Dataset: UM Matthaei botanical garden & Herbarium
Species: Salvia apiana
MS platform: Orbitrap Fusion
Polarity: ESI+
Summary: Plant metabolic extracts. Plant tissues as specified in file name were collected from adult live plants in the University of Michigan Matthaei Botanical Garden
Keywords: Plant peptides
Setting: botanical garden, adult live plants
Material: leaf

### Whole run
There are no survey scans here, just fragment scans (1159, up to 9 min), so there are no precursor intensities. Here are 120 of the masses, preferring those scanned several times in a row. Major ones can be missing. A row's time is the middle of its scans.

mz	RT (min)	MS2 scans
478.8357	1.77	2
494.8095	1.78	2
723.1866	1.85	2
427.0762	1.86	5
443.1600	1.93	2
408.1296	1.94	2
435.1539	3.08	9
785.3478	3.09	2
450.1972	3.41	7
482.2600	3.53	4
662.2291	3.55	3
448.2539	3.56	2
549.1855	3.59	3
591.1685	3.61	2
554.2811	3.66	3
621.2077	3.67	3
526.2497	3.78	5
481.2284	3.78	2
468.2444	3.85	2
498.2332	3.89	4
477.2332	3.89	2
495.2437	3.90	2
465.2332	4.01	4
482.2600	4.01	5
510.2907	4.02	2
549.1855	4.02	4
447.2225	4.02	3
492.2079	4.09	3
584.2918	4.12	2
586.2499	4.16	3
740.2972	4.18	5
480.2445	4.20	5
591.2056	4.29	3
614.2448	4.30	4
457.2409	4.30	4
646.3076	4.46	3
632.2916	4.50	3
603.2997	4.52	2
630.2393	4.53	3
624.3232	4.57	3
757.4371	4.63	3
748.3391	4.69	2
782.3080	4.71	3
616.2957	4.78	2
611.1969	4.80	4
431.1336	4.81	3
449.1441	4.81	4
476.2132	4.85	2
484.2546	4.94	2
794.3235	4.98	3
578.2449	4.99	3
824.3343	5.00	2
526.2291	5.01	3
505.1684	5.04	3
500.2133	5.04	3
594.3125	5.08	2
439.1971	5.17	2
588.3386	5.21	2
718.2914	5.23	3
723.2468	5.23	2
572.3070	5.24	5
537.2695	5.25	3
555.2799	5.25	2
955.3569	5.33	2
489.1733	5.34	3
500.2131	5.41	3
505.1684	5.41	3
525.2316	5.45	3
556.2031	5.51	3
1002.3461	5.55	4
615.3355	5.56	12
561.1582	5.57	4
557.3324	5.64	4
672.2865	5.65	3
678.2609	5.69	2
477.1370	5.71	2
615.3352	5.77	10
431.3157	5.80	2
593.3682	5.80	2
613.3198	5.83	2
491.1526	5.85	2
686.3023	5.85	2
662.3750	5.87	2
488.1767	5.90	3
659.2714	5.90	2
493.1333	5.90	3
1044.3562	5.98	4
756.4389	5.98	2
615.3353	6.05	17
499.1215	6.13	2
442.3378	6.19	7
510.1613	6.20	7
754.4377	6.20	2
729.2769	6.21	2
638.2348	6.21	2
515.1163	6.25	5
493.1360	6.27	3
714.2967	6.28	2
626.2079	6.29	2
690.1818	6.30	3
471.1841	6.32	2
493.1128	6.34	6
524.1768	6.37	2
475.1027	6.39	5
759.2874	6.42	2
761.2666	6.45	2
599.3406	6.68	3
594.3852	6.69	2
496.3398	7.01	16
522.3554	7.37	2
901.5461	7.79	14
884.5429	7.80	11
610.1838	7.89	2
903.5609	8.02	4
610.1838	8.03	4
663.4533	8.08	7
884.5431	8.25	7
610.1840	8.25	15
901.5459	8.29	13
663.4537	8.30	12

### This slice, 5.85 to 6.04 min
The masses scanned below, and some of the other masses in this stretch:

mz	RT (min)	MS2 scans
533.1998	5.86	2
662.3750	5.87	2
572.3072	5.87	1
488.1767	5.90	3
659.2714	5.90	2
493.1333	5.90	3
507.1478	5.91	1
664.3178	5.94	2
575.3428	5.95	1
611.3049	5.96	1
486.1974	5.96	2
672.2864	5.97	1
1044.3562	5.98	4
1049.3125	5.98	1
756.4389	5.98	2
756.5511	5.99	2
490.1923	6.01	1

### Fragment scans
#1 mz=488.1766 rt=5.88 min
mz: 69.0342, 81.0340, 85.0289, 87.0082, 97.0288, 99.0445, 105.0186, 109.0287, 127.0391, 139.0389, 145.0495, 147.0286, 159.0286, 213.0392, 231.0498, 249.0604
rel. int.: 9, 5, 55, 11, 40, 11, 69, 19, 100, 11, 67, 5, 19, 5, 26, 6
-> C21H30NO12+; most likely C21H26O12 as [M+NH4]+. No structure assigned.
Fragment ions: 69.0342 = C4H5O+ | 81.0340 = C5H5O+ | 85.0289 = C4H5O2+ | 87.0082 = C3H3O3+ | 97.0288 = C5H5O2+ | 99.0445 = C5H7O2+ | 105.0186 = C3H5O4+ | 109.0287 = C6H5O2+ | 127.0391 = C6H7O3+ | 139.0389 = C7H7O3+ | 145.0495 = C6H9O4+ | 147.0286 = C5H7O5+ | 159.0286 = C6H7O5+ | 213.0392 = C9H9O6+ | 231.0498 = C9H11O7+ | 249.0604 = C9H13O8+

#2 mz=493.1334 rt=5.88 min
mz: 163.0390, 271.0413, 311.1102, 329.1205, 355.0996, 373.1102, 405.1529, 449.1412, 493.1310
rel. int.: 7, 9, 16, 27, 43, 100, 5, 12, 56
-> Appears at about the same time as scan 1, and the two masses fit one molecule, C21H26O12, as [M+NH4]+ there and [M+Na]+ here. The ion is then C21H26NaO12+.
Fragment ions: 163.0390 = C9H7O3+ | 271.0413 = C9H12NaO8+ | 311.1102 = C13H20NaO7+ | 329.1205 = C13H22NaO8+ | 355.0996 = C14H20NaO9+ | 373.1102 = C14H22NaO10+ | 449.1412 = C20H26NaO10+ loss of CO2 | 493.1310 = C21H26NaO12+ (precursor)
Ranked candidates for C21H26O12 [M+Na]+: CC(=CCOC(=O)c1ccccc1O)COC1OC(COC(=O)CC(=O)O)C(O)C(O)C1O (in silico) 10% | something else 90%

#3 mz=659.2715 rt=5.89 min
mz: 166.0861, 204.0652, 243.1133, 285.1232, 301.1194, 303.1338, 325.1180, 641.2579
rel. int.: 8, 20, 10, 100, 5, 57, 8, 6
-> C35H39N4O9+; most likely C35H38N4O9 as [M+H]+. No structure assigned. Likely class: Tetrapyrroles and derivatives.
Fragment ions: 166.0861 = C9H12NO2+ | 204.0652 = C11H10NO3+ | 243.1133 = C14H15N2O2+ | 285.1232 = C16H17N2O3+ | 301.1194 = C16H17N2O4+ | 303.1338 = C16H19N2O4+ | 325.1180 = C18H17N2O4+ | 641.2579 = C35H37N4O8+ loss of H2O
Ranked candidates for C35H38N4O9 [M+H]+: COC(=O)C1C(=O)c2c([nH]c(Cc3[nH]c(C=O)c(C)c3CCO)c2C)C1c1[nH]c(C=C2NC(=O)C(C3CO3)=C2C)c(C)c1CCC(=O)O (in silico) 20% | something else 80%

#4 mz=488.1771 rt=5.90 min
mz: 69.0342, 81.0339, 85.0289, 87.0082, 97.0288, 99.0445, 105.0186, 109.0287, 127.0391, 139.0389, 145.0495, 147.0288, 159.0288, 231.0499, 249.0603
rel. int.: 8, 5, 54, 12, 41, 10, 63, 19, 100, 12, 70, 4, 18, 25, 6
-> C21H30NO12+; most likely C21H26O12 as [M+NH4]+. No structure assigned.
Fragment ions: 69.0342 = C4H5O+ | 81.0339 = C5H5O+ | 85.0289 = C4H5O2+ | 87.0082 = C3H3O3+ | 97.0288 = C5H5O2+ | 99.0445 = C5H7O2+ | 105.0186 = C3H5O4+ | 109.0287 = C6H5O2+ | 127.0391 = C6H7O3+ | 139.0389 = C7H7O3+ | 145.0495 = C6H9O4+ | 147.0288 = C5H7O5+ | 159.0288 = C6H7O5+ | 231.0499 = C9H11O7+ | 249.0603 = C9H13O8+

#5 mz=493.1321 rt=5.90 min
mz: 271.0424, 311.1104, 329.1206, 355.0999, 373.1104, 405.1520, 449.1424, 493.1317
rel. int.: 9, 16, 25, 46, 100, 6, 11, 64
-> Elutes with scan 1, and the two masses fit one molecule, C21H26O12, as [M+NH4]+ there and [M+Na]+ here. The ion is then C21H26NaO12+.
Fragment ions: 271.0424 = C9H12NaO8+ | 311.1104 = C13H20NaO7+ | 329.1206 = C13H22NaO8+ | 355.0999 = C14H20NaO9+ | 373.1104 = C14H22NaO10+ | 405.1520 = C19H26NaO8+ loss of C2O4 | 449.1424 = C20H26NaO10+ loss of CO2 | 493.1317 = C21H26NaO12+ (precursor)
Ranked candidates for C21H26O12 [M+Na]+: CC(=CCOC(=O)c1ccccc1O)COC1OC(COC(=O)CC(=O)O)C(O)C(O)C1O (in silico) 10% | something else 90%

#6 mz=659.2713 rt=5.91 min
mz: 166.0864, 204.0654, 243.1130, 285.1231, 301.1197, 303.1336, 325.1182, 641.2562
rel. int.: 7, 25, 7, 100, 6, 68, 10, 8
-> C35H39N4O9+; most likely C35H38N4O9 as [M+H]+. No structure assigned. Likely class: Tetrapyrroles and derivatives.
Fragment ions: 166.0864 = C9H12NO2+ | 204.0654 = C11H10NO3+ | 243.1130 = C14H15N2O2+ | 285.1231 = C16H17N2O3+ | 301.1197 = C16H17N2O4+ | 303.1336 = C16H19N2O4+ | 325.1182 = C18H17N2O4+
Ranked candidates for C35H38N4O9 [M+H]+: COC(=O)C1C(=O)c2c([nH]c(Cc3[nH]c(C=O)c(C)c3CCO)c2C)C1c1[nH]c(C=C2NC(=O)C(C3CO3)=C2C)c(C)c1CCC(=O)O (in silico) 20% | something else 80%

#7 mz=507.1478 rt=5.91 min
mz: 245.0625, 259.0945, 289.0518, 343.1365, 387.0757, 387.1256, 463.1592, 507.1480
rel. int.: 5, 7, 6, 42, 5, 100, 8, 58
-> Best ion formula, uncertain: C22H28NaO12+.
Fragment ions: 245.0625 = C8H14NaO7+ | 259.0945 = C13H16NaO4+ | 289.0518 = C9H14NaO9+ | 343.1365 = C14H24NaO8+ | 387.1256 = C15H24NaO10+ | 463.1592 = C21H28NaO10+ loss of CO2 | 507.1480 = C22H28NaO12+ (precursor)

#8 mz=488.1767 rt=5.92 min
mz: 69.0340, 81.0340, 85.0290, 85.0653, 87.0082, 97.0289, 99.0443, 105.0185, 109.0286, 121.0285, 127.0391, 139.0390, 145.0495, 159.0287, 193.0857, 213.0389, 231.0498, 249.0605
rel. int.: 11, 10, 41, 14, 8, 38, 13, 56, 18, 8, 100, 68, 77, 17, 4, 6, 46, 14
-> C21H30NO12+; most likely C21H26O12 as [M+NH4]+. No structure assigned.
Fragment ions: 69.0340 = C4H5O+ | 81.0340 = C5H5O+ | 85.0290 = C4H5O2+ | 85.0653 = C5H9O+ | 87.0082 = C3H3O3+ | 97.0289 = C5H5O2+ | 99.0443 = C5H7O2+ | 105.0185 = C3H5O4+ | 109.0286 = C6H5O2+ | 121.0285 = C7H5O2+ | 127.0391 = C6H7O3+ | 139.0390 = C7H7O3+ | 145.0495 = C6H9O4+ | 159.0287 = C6H7O5+ | 193.0857 = C11H13O3+ | 213.0389 = C9H9O6+ | 231.0498 = C9H11O7+ | 249.0605 = C9H13O8+

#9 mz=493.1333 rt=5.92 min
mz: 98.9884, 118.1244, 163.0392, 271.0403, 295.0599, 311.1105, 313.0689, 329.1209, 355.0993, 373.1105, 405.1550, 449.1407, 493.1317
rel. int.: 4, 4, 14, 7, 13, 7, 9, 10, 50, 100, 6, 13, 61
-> Appears at about the same time as scan 1, and the two masses fit one molecule, C21H26O12, as [M+NH4]+ there and [M+Na]+ here. So this ion is probably C21H26NaO12+.
Fragment ions: 163.0392 = C9H7O3+ | 311.1105 = C13H20NaO7+ | 313.0689 = C15H14NaO6+ | 329.1209 = C13H22NaO8+ | 355.0993 = C14H20NaO9+ | 373.1105 = C14H22NaO10+ | 449.1407 = C20H26NaO10+ loss of CO2 | 493.1317 = C21H26NaO12+ (precursor)
Ranked candidates for C21H26O12 [M+Na]+: CC(=CCOC(=O)c1ccccc1O)COC1OC(COC(=O)CC(=O)O)C(O)C(O)C1O (in silico) 10% | something else 90%

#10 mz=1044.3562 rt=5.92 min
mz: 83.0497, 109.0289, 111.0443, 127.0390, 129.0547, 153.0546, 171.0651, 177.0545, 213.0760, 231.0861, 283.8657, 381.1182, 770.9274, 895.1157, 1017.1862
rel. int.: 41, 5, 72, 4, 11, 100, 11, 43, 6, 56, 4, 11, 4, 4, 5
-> Small ions: 129.0547 C6H9O3+, 111.0443 C6H7O2+, 83.0497 C5H7O+.

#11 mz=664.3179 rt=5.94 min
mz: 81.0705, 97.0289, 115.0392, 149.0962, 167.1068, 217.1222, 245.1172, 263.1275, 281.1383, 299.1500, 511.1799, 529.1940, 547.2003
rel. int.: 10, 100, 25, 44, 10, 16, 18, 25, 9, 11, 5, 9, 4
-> Best ion formula, uncertain: C30H50NO15+.
Fragment ions: 81.0705 = C6H9+ | 97.0289 = C5H5O2+ | 115.0392 = C5H7O3+ | 149.0962 = C10H13O+ | 167.1068 = C10H15O2+ | 217.1222 = C14H17O2+ | 245.1172 = C15H17O3+ | 263.1275 = C15H19O4+ | 281.1383 = C15H21O5+ | 299.1500 = C15H23O6+ | 547.2003 = C24H35O14+

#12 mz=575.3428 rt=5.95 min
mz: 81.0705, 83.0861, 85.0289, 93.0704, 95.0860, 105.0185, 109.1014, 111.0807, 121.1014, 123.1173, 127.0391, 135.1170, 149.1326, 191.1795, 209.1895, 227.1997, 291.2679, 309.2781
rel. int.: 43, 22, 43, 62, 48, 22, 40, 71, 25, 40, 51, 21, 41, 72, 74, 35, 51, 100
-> C29H51O11+; most likely C29H50O11 as [M+H]+. No structure assigned. Likely class: Prenol lipids.
Fragment ions: 81.0705 = C6H9+ | 83.0861 = C6H11+ | 85.0289 = C4H5O2+ | 93.0704 = C7H9+ | 95.0860 = C7H11+ | 105.0185 = C3H5O4+ | 109.1014 = C8H13+ | 111.0807 = C7H11O+ | 121.1014 = C9H13+ | 123.1173 = C9H15+ | 127.0391 = C6H7O3+ | 135.1170 = C10H15+ | 149.1326 = C11H17+ | 191.1795 = C14H23+ | 209.1895 = C14H25O+ | 227.1997 = C14H27O2+ | 291.2679 = C20H35O+ | 309.2781 = C20H37O2+

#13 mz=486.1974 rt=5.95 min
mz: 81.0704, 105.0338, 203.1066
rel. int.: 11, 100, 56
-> C22H32NO11+; most likely C22H28O11 as [M+NH4]+. No structure assigned.
Fragment ions: 81.0704 = C6H9+ | 105.0338 = C7H5O+ | 203.1066 = C13H15O2+

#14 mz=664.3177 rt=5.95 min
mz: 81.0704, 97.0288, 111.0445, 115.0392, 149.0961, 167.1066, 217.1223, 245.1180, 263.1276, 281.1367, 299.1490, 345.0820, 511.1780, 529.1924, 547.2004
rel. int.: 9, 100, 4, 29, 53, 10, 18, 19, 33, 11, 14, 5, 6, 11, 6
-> Best ion formula, uncertain: C30H50NO15+.
Fragment ions: 81.0704 = C6H9+ | 97.0288 = C5H5O2+ | 111.0445 = C6H7O2+ | 115.0392 = C5H7O3+ | 149.0961 = C10H13O+ | 167.1066 = C10H15O2+ | 217.1223 = C14H17O2+ | 245.1180 = C15H17O3+ | 263.1276 = C15H19O4+ | 299.1490 = C15H23O6+ | 345.0820 = C14H17O10+ | 547.2004 = C24H35O14+

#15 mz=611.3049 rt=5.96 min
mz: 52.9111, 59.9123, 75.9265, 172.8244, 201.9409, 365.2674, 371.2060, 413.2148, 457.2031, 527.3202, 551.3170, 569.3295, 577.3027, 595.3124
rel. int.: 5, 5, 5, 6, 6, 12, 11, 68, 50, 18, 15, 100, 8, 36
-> C29H48NaO12+; most likely C29H48O12 as [M+Na]+. No structure assigned. Likely class: Prenol lipids. This scan alone may not settle the call.
Fragment ions: 413.2148 = C19H34NaO8+ | 457.2031 = C20H34NaO10+

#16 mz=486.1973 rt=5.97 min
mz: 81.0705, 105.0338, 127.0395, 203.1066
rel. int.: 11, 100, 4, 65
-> C22H32NO11+; most likely C22H28O11 as [M+NH4]+. No structure assigned.
Fragment ions: 81.0705 = C6H9+ | 105.0338 = C7H5O+ | 127.0395 = C6H7O3+ | 203.1066 = C13H15O2+

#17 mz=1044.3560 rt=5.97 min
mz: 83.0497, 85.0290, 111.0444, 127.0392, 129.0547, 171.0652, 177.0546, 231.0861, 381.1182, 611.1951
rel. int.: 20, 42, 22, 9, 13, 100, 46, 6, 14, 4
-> Best ion formula, uncertain: C46H62NO26+.
Fragment ions: 83.0497 = C5H7O+ | 85.0290 = C4H5O2+ | 111.0444 = C6H7O2+ | 127.0392 = C6H7O3+ | 129.0547 = C6H9O3+ | 171.0652 = C8H11O4+ | 177.0546 = C10H9O3+ | 231.0861 = C10H15O6+ | 381.1182 = C18H21O9+ | 611.1951 = C28H35O15+

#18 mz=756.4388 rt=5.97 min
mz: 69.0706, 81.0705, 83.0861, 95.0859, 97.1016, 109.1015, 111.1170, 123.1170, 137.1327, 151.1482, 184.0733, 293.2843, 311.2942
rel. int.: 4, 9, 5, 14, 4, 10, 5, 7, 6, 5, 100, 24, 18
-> Small ions: 137.1327 C10H17+, 123.1170 C9H15+, 109.1015 C8H13+, 95.0859 C7H11+, 83.0861 C6H11+, 81.0705 C6H9+.

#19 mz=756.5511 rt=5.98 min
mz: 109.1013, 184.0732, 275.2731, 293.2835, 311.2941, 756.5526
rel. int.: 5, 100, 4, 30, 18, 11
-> [M+H]+ of PC 34:3, C42H78NO8P (rule-based lipid annotation).
Fragment ions: 109.1013 = C8H13+ | 184.0732 = C5H15NO4P+ | 275.2731 = C20H35+ | 293.2835 = C20H37O+ | 311.2941 = C20H39O2+ | 756.5526 = C42H79NO8P+ (precursor)

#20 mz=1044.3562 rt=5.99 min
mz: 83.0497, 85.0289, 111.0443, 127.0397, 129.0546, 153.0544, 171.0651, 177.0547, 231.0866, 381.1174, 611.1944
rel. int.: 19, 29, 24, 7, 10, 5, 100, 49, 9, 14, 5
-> Best ion formula, uncertain: C46H62NO26+.
Fragment ions: 83.0497 = C5H7O+ | 85.0289 = C4H5O2+ | 111.0443 = C6H7O2+ | 127.0397 = C6H7O3+ | 129.0546 = C6H9O3+ | 153.0544 = C8H9O3+ | 171.0651 = C8H11O4+ | 177.0547 = C10H9O3+ | 231.0866 = C10H15O6+ | 381.1174 = C18H21O9+ | 611.1944 = C28H35O15+

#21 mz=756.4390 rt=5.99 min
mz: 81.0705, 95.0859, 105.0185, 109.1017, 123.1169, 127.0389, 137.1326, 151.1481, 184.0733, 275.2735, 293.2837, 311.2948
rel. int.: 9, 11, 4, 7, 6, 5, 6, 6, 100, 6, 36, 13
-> Small ions: 151.1481 C11H19+, 137.1326 C10H17+, 123.1169 C9H15+, 109.1017 C8H13+, 95.0859 C7H11+, 81.0705 C6H9+.

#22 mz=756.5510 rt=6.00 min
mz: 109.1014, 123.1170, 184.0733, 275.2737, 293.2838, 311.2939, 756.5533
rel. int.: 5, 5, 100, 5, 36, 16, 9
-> Fragments are those of a phosphatidylcholine. Mass fits PC 34:3, C42H78NO8P, as [M+H]+.
Fragment ions: 109.1014 = C8H13+ | 123.1170 = C9H15+ | 184.0733 = C5H15NO4P+ | 275.2737 = C20H35+ | 293.2838 = C20H37O+ | 311.2939 = C20H39O2+ | 756.5533 = C42H79NO8P+ (precursor)

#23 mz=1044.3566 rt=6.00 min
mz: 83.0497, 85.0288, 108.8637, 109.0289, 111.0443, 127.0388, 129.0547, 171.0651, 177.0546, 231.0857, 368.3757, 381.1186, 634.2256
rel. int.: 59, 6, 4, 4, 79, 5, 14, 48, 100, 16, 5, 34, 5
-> Best ion formula, uncertain: C46H62NO26+.
Fragment ions: 83.0497 = C5H7O+ | 85.0288 = C4H5O2+ | 109.0289 = C6H5O2+ | 111.0443 = C6H7O2+ | 127.0388 = C6H7O3+ | 129.0547 = C6H9O3+ | 171.0651 = C8H11O4+ | 177.0546 = C10H9O3+ | 231.0857 = C10H15O6+ | 381.1186 = C18H21O9+

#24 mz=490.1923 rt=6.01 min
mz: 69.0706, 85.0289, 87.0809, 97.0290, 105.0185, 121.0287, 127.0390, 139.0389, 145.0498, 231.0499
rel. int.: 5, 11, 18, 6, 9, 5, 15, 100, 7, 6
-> Best ion formula, uncertain: C21H32NO12+.
Fragment ions: 69.0706 = C5H9+ | 85.0289 = C4H5O2+ | 87.0809 = C5H11O+ | 97.0290 = C5H5O2+ | 105.0185 = C3H5O4+ | 121.0287 = C7H5O2+ | 127.0390 = C6H7O3+ | 139.0389 = C7H7O3+ | 145.0498 = C6H9O4+ | 231.0499 = C9H11O7+

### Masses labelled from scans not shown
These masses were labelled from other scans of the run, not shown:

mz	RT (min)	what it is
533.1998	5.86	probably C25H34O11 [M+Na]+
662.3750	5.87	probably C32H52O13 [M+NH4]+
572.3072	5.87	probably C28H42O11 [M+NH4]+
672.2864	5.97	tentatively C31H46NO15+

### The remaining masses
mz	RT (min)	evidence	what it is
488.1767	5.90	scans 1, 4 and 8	probably C21H26O12 [M+NH4]+
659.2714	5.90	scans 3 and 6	probably C35H38N4O9 [M+H]+
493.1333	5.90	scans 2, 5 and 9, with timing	probably [M+Na]+ of the molecule that gives 488.1767 (C21H26O12)
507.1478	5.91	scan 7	tentatively C22H28NaO12+
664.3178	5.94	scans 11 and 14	tentatively C30H50NO15+
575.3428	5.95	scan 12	probably C29H50O11 [M+H]+
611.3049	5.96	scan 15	probably C29H48O12 [M+Na]+
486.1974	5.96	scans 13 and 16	probably C22H28O11 [M+NH4]+
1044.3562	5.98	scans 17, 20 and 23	tentatively C46H62NO26+
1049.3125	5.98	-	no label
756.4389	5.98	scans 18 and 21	no label
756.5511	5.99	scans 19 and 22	PC 34:3, C42H78NO8P [M+H]+
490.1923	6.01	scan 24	tentatively C21H32NO12+

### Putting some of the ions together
- At 5.90 min, 2 masses probably come from one molecule, C21H26O12: 488.1767 [M+NH4]+ and 493.1333 [M+Na]+.